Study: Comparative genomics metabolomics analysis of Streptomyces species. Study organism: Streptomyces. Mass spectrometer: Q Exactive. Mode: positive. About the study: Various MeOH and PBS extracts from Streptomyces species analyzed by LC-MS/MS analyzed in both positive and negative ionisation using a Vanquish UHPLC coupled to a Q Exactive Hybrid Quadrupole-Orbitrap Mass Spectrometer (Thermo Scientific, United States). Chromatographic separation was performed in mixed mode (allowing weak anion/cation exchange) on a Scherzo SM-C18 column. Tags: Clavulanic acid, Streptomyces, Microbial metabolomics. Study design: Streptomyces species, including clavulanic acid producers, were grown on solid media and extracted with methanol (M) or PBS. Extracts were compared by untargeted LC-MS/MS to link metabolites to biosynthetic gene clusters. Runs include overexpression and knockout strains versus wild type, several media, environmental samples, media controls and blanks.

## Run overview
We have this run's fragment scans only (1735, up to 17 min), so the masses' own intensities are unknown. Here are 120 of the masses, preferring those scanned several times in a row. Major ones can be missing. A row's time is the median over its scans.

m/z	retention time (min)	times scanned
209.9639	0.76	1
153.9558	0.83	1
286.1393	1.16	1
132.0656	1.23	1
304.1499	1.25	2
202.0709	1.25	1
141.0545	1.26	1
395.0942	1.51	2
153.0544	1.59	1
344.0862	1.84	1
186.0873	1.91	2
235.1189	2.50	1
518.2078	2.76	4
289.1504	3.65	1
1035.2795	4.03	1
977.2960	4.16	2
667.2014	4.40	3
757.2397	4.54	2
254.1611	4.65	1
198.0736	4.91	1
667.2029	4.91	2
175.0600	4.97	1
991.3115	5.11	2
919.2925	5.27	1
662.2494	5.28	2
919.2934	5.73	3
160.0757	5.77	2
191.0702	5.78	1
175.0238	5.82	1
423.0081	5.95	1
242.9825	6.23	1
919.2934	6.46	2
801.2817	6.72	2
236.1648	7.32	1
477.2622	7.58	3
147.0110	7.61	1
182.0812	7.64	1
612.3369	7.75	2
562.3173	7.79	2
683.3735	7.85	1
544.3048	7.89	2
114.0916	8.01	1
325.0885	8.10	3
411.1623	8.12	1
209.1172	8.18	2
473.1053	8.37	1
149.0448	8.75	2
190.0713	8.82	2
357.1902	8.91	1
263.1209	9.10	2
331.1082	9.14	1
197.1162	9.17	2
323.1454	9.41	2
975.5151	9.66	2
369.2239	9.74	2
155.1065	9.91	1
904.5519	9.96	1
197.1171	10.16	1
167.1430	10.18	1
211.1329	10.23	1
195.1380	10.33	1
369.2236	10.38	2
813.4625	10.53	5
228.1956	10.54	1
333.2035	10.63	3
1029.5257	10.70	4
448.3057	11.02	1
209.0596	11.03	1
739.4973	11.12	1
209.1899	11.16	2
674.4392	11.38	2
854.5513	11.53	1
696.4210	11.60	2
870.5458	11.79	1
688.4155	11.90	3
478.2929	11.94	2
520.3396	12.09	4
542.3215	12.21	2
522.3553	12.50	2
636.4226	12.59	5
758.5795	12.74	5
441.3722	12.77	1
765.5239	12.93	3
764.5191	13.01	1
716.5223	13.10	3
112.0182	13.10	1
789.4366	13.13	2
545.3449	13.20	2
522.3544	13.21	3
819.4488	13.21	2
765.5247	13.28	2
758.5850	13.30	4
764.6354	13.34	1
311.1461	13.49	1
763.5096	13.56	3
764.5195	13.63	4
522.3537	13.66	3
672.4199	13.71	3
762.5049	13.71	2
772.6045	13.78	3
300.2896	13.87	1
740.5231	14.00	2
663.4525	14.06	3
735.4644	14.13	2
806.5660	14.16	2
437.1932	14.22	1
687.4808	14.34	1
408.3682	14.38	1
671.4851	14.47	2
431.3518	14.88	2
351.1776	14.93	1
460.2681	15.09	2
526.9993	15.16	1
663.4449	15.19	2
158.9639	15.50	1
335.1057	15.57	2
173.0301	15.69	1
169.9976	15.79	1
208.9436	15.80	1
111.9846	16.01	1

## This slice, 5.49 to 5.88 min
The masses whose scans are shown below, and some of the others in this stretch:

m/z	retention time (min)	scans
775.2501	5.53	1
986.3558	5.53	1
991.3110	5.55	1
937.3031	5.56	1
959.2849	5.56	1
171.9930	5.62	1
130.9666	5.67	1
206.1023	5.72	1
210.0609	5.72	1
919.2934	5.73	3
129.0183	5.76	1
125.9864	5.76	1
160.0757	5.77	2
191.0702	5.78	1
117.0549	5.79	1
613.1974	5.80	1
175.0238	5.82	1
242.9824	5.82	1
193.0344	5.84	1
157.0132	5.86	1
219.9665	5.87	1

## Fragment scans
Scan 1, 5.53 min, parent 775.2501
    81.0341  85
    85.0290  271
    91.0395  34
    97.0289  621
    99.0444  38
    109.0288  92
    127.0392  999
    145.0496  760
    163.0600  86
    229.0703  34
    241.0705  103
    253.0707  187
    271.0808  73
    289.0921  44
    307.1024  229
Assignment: Best ion formula, uncertain: C30H47O23+.
Structure candidates, most likely first: 0.18 OCC1OC(OC2C3COC2C(O)C(OC2C(O)C(CO)OC(OC4C5COC4C(O)C(O)O5)C2O)O3)C(O)C(OC2OC3COC(C3O)C2O)C1O as [M+H]+; 0.05 OCC1OC(OC2C3COC2C(O)C(OC2C(O)C(CO)OC(OC4C5COC4C(O)C(OC4C(O)C(O)OC(CO)C4O)O5)C2O)O3)C(O)C(O)C1O as [M+H-H2O]+; 0.77 none of these

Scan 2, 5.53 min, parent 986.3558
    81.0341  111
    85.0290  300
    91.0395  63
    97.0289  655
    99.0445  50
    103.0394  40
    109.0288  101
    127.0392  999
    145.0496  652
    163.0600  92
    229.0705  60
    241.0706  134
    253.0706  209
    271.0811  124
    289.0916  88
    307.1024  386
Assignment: Low-mass fragments fit 127.0392 C6H7O3+, 109.0288 C6H5O2+, 97.0289 C5H5O2+, 85.0290 C4H5O2+, 81.0341 C5H5O+. Formula: undetermined. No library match.

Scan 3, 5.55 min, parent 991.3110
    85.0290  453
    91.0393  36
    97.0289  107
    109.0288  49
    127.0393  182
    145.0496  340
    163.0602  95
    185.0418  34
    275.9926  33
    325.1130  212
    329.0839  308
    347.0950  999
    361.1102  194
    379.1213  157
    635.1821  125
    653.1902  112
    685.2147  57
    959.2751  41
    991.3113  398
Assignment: Low-mass fragments fit 127.0393 C6H7O3+, 97.0289 C5H5O2+, 85.0290 C4H5O2+. Formula: undetermined. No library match.

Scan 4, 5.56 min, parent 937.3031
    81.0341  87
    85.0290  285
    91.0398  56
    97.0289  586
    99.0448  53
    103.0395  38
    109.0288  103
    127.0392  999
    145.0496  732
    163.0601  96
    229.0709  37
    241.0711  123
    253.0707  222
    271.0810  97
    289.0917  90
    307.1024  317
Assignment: Assigned ions: 253.0707 C12H13O6+, 241.0711 C11H13O6+, 145.0496 C6H9O4+, 127.0392 C6H7O3+, 97.0289 C5H5O2+, 85.0290 C4H5O2+. Ion formula C36H57O28+; adduct and structure open.

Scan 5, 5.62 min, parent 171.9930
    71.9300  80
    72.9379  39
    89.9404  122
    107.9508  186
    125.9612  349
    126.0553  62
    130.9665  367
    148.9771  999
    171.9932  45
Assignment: Likely inorganic or metal-containing ion.

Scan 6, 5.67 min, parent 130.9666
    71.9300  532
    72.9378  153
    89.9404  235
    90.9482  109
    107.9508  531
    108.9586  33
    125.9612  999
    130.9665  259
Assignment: Likely inorganic or metal-containing ion.

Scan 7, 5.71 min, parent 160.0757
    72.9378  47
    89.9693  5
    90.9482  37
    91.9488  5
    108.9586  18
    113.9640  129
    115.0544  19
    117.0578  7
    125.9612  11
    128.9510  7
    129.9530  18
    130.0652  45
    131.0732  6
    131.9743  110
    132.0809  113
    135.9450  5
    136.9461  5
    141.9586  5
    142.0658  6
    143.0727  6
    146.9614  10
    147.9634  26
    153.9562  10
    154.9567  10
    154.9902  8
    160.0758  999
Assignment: Losses from the precursor: CO to 132.0809, CH2O to 130.0652, CH3NO to 115.0544. Ion C10H10NO+, likely [M+H]+ of C10H9NO; structure open.

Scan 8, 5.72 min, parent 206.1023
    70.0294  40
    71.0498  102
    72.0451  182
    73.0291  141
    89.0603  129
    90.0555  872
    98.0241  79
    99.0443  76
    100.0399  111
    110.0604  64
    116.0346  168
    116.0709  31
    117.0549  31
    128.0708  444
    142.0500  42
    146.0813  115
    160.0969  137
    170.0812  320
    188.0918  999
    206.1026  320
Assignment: Assigned ions: 188.0918 C8H14NO4+, 90.0555 C3H8NO2+. Ion C8H16NO5+, likely [M+H]+ of C8H15NO5; structure open. Class: Carboxylic acids and derivatives.
Structure candidates for C8H15NO5 [M+H]+, most likely first: 0.06 3-[(2,3-dihydroxy-3-methylbutanoyl)amino]propanoic acid, CC(C)(O)C(O)C(=O)NCCC(=O)O; 0.05 3-[(2,4-dihydroxy-3-methylbutanoyl)amino]propanoic acid, CC(CO)C(O)C(=O)NCCC(=O)O; 0.89 none of these

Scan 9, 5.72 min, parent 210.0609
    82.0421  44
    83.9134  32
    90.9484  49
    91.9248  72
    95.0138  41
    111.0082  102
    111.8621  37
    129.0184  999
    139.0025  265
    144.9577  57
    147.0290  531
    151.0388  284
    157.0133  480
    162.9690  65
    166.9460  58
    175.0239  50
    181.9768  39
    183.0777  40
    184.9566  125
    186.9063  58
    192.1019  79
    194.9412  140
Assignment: Assigned ions: 147.0290 C5H7O5+, 129.0184 C5H5O4+. [M+NH4]+ of C6H8O7, probably Citric acid, O=C(O)CC(O)(CC(=O)O)C(=O)O.
Structure candidates for C6H8O7 [M+NH4]+, most likely first: 0.89 Citric acid, O=C(O)CC(O)(CC(=O)O)C(=O)O; 0.11 none of these

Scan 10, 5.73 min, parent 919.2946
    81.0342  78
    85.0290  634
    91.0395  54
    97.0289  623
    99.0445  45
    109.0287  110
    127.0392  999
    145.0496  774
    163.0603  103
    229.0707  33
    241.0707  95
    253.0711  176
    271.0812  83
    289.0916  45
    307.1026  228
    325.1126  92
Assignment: Best ion formula, uncertain: C36H55O27+.

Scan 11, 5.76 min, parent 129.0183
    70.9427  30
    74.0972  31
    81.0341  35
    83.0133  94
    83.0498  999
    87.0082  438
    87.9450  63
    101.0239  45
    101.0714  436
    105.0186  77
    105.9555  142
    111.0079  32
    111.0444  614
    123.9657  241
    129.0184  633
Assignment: Losses from the precursor: C2H2O to 87.0082. Ion formula C5H5O4+; adduct and structure open. This scan alone may not settle the call.

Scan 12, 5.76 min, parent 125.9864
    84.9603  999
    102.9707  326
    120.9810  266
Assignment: Probably not a sample metabolite as such: calcium adduct ion, CaC3H4NO2+.

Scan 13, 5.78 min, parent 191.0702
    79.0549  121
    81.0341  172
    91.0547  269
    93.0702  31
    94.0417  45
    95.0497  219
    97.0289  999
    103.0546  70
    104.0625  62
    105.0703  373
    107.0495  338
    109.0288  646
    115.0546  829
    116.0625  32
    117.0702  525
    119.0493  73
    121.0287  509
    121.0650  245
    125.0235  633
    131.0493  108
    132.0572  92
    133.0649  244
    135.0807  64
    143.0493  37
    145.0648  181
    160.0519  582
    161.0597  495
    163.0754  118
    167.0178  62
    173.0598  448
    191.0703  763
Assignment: Ion formula C11H11O3+; adduct and structure open.

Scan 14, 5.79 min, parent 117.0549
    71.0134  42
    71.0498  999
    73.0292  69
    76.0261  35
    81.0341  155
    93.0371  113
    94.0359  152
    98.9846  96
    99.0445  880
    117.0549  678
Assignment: Losses from the precursor: H2O to 99.0445, 2 H2O to 81.0341, CH2O2 to 71.0498. Ion C5H9O3+, likely [M+H]+ of C5H8O3; structure open.

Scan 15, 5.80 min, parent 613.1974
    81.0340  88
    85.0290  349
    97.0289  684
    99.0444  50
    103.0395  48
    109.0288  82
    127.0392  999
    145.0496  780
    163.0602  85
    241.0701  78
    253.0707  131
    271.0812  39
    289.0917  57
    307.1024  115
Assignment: Fragment formulas: 145.0496 C6H9O4+, 127.0392 C6H7O3+, 97.0289 C5H5O2+, 85.0290 C4H5O2+. Best ion formula, uncertain: C24H37O18+.

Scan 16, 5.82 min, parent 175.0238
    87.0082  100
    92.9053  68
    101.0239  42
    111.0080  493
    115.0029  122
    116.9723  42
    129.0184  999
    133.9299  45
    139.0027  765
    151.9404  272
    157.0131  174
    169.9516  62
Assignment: Fragment formulas: 157.0131 C6H5O5+, 129.0184 C5H5O4+, 115.0029 C4H3O4+, 111.0080 C5H3O3+. Ion formula C6H7O6+; adduct and structure open.
Structure candidates, most likely first: 0.33 Citric acid, O=C(O)CC(O)(CC(=O)O)C(=O)O as [M+H-H2O]+; 0.08 Aconitic acid, O=C(O)C=C(CC(=O)O)C(=O)O as [M+H]+; 0.59 none of these

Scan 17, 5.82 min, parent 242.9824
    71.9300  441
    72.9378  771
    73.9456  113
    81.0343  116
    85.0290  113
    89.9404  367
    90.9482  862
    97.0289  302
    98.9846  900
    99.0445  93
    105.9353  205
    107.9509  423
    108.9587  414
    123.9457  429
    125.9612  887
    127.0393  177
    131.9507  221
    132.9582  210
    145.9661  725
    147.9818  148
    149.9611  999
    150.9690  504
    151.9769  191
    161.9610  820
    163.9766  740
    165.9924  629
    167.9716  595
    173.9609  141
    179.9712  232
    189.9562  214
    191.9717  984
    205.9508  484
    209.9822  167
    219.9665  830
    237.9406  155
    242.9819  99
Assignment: Likely inorganic or metal-containing ion.

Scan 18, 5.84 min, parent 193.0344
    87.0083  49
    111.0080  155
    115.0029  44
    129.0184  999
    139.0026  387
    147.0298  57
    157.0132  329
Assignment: Citric acid, C6H8O7, [M+H]+, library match (level 2). SMILES O=C(O)CC(O)(CC(=O)O)C(=O)O

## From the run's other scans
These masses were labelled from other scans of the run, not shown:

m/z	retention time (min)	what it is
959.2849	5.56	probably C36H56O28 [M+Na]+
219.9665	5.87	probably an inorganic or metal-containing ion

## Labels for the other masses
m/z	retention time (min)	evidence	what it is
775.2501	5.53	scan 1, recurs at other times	tentatively C30H47O23+ (perhaps background, or a peak's tail)
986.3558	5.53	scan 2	no label
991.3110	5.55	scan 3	no label
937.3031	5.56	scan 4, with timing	probably [M+H]+ of the molecule that gives 959.2849 (C36H56O28)
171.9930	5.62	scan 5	probably an inorganic or metal-containing ion
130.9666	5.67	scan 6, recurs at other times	probably an inorganic or metal-containing ion (perhaps background, or a peak's tail)
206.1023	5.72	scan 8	probably C8H15NO5 [M+H]+
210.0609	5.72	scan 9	likely Citric acid, C6H8O7 [M+NH4]+
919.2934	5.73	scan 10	tentatively C36H55O27+
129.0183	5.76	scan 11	probably C5H5O4+
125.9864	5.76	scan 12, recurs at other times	probably a calcium adduct ion (perhaps background, or a peak's tail)
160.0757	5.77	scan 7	probably C10H9NO [M+H]+
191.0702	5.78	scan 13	C11H11O3+
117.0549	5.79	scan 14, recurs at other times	probably C5H8O3 [M+H]+ (perhaps background, or a peak's tail)
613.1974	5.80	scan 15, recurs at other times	tentatively C24H37O18+ (perhaps background, or a peak's tail)
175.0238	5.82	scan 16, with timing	probably [M+H-H2O]+ of the molecule that gives 193.0344 (putatively Citric acid)
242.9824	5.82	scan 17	probably an inorganic or metal-containing ion
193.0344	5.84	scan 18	putatively Citric acid, C6H8O7 [M+H]+
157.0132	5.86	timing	probably [M+H-2H2O]+ of the molecule that gives 193.0344 (putatively Citric acid)

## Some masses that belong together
- At 5.56 min, 2 masses probably come from one molecule, C36H56O28: 959.2849 [M+Na]+ and 937.3031 [M+H]+.
- At 5.84 min, 3 masses probably come from one molecule, putatively Citric acid (C6H8O7): 193.0344 [M+H]+, 175.0238 [M+H-H2O]+ and 157.0132 [M+H-2H2O]+.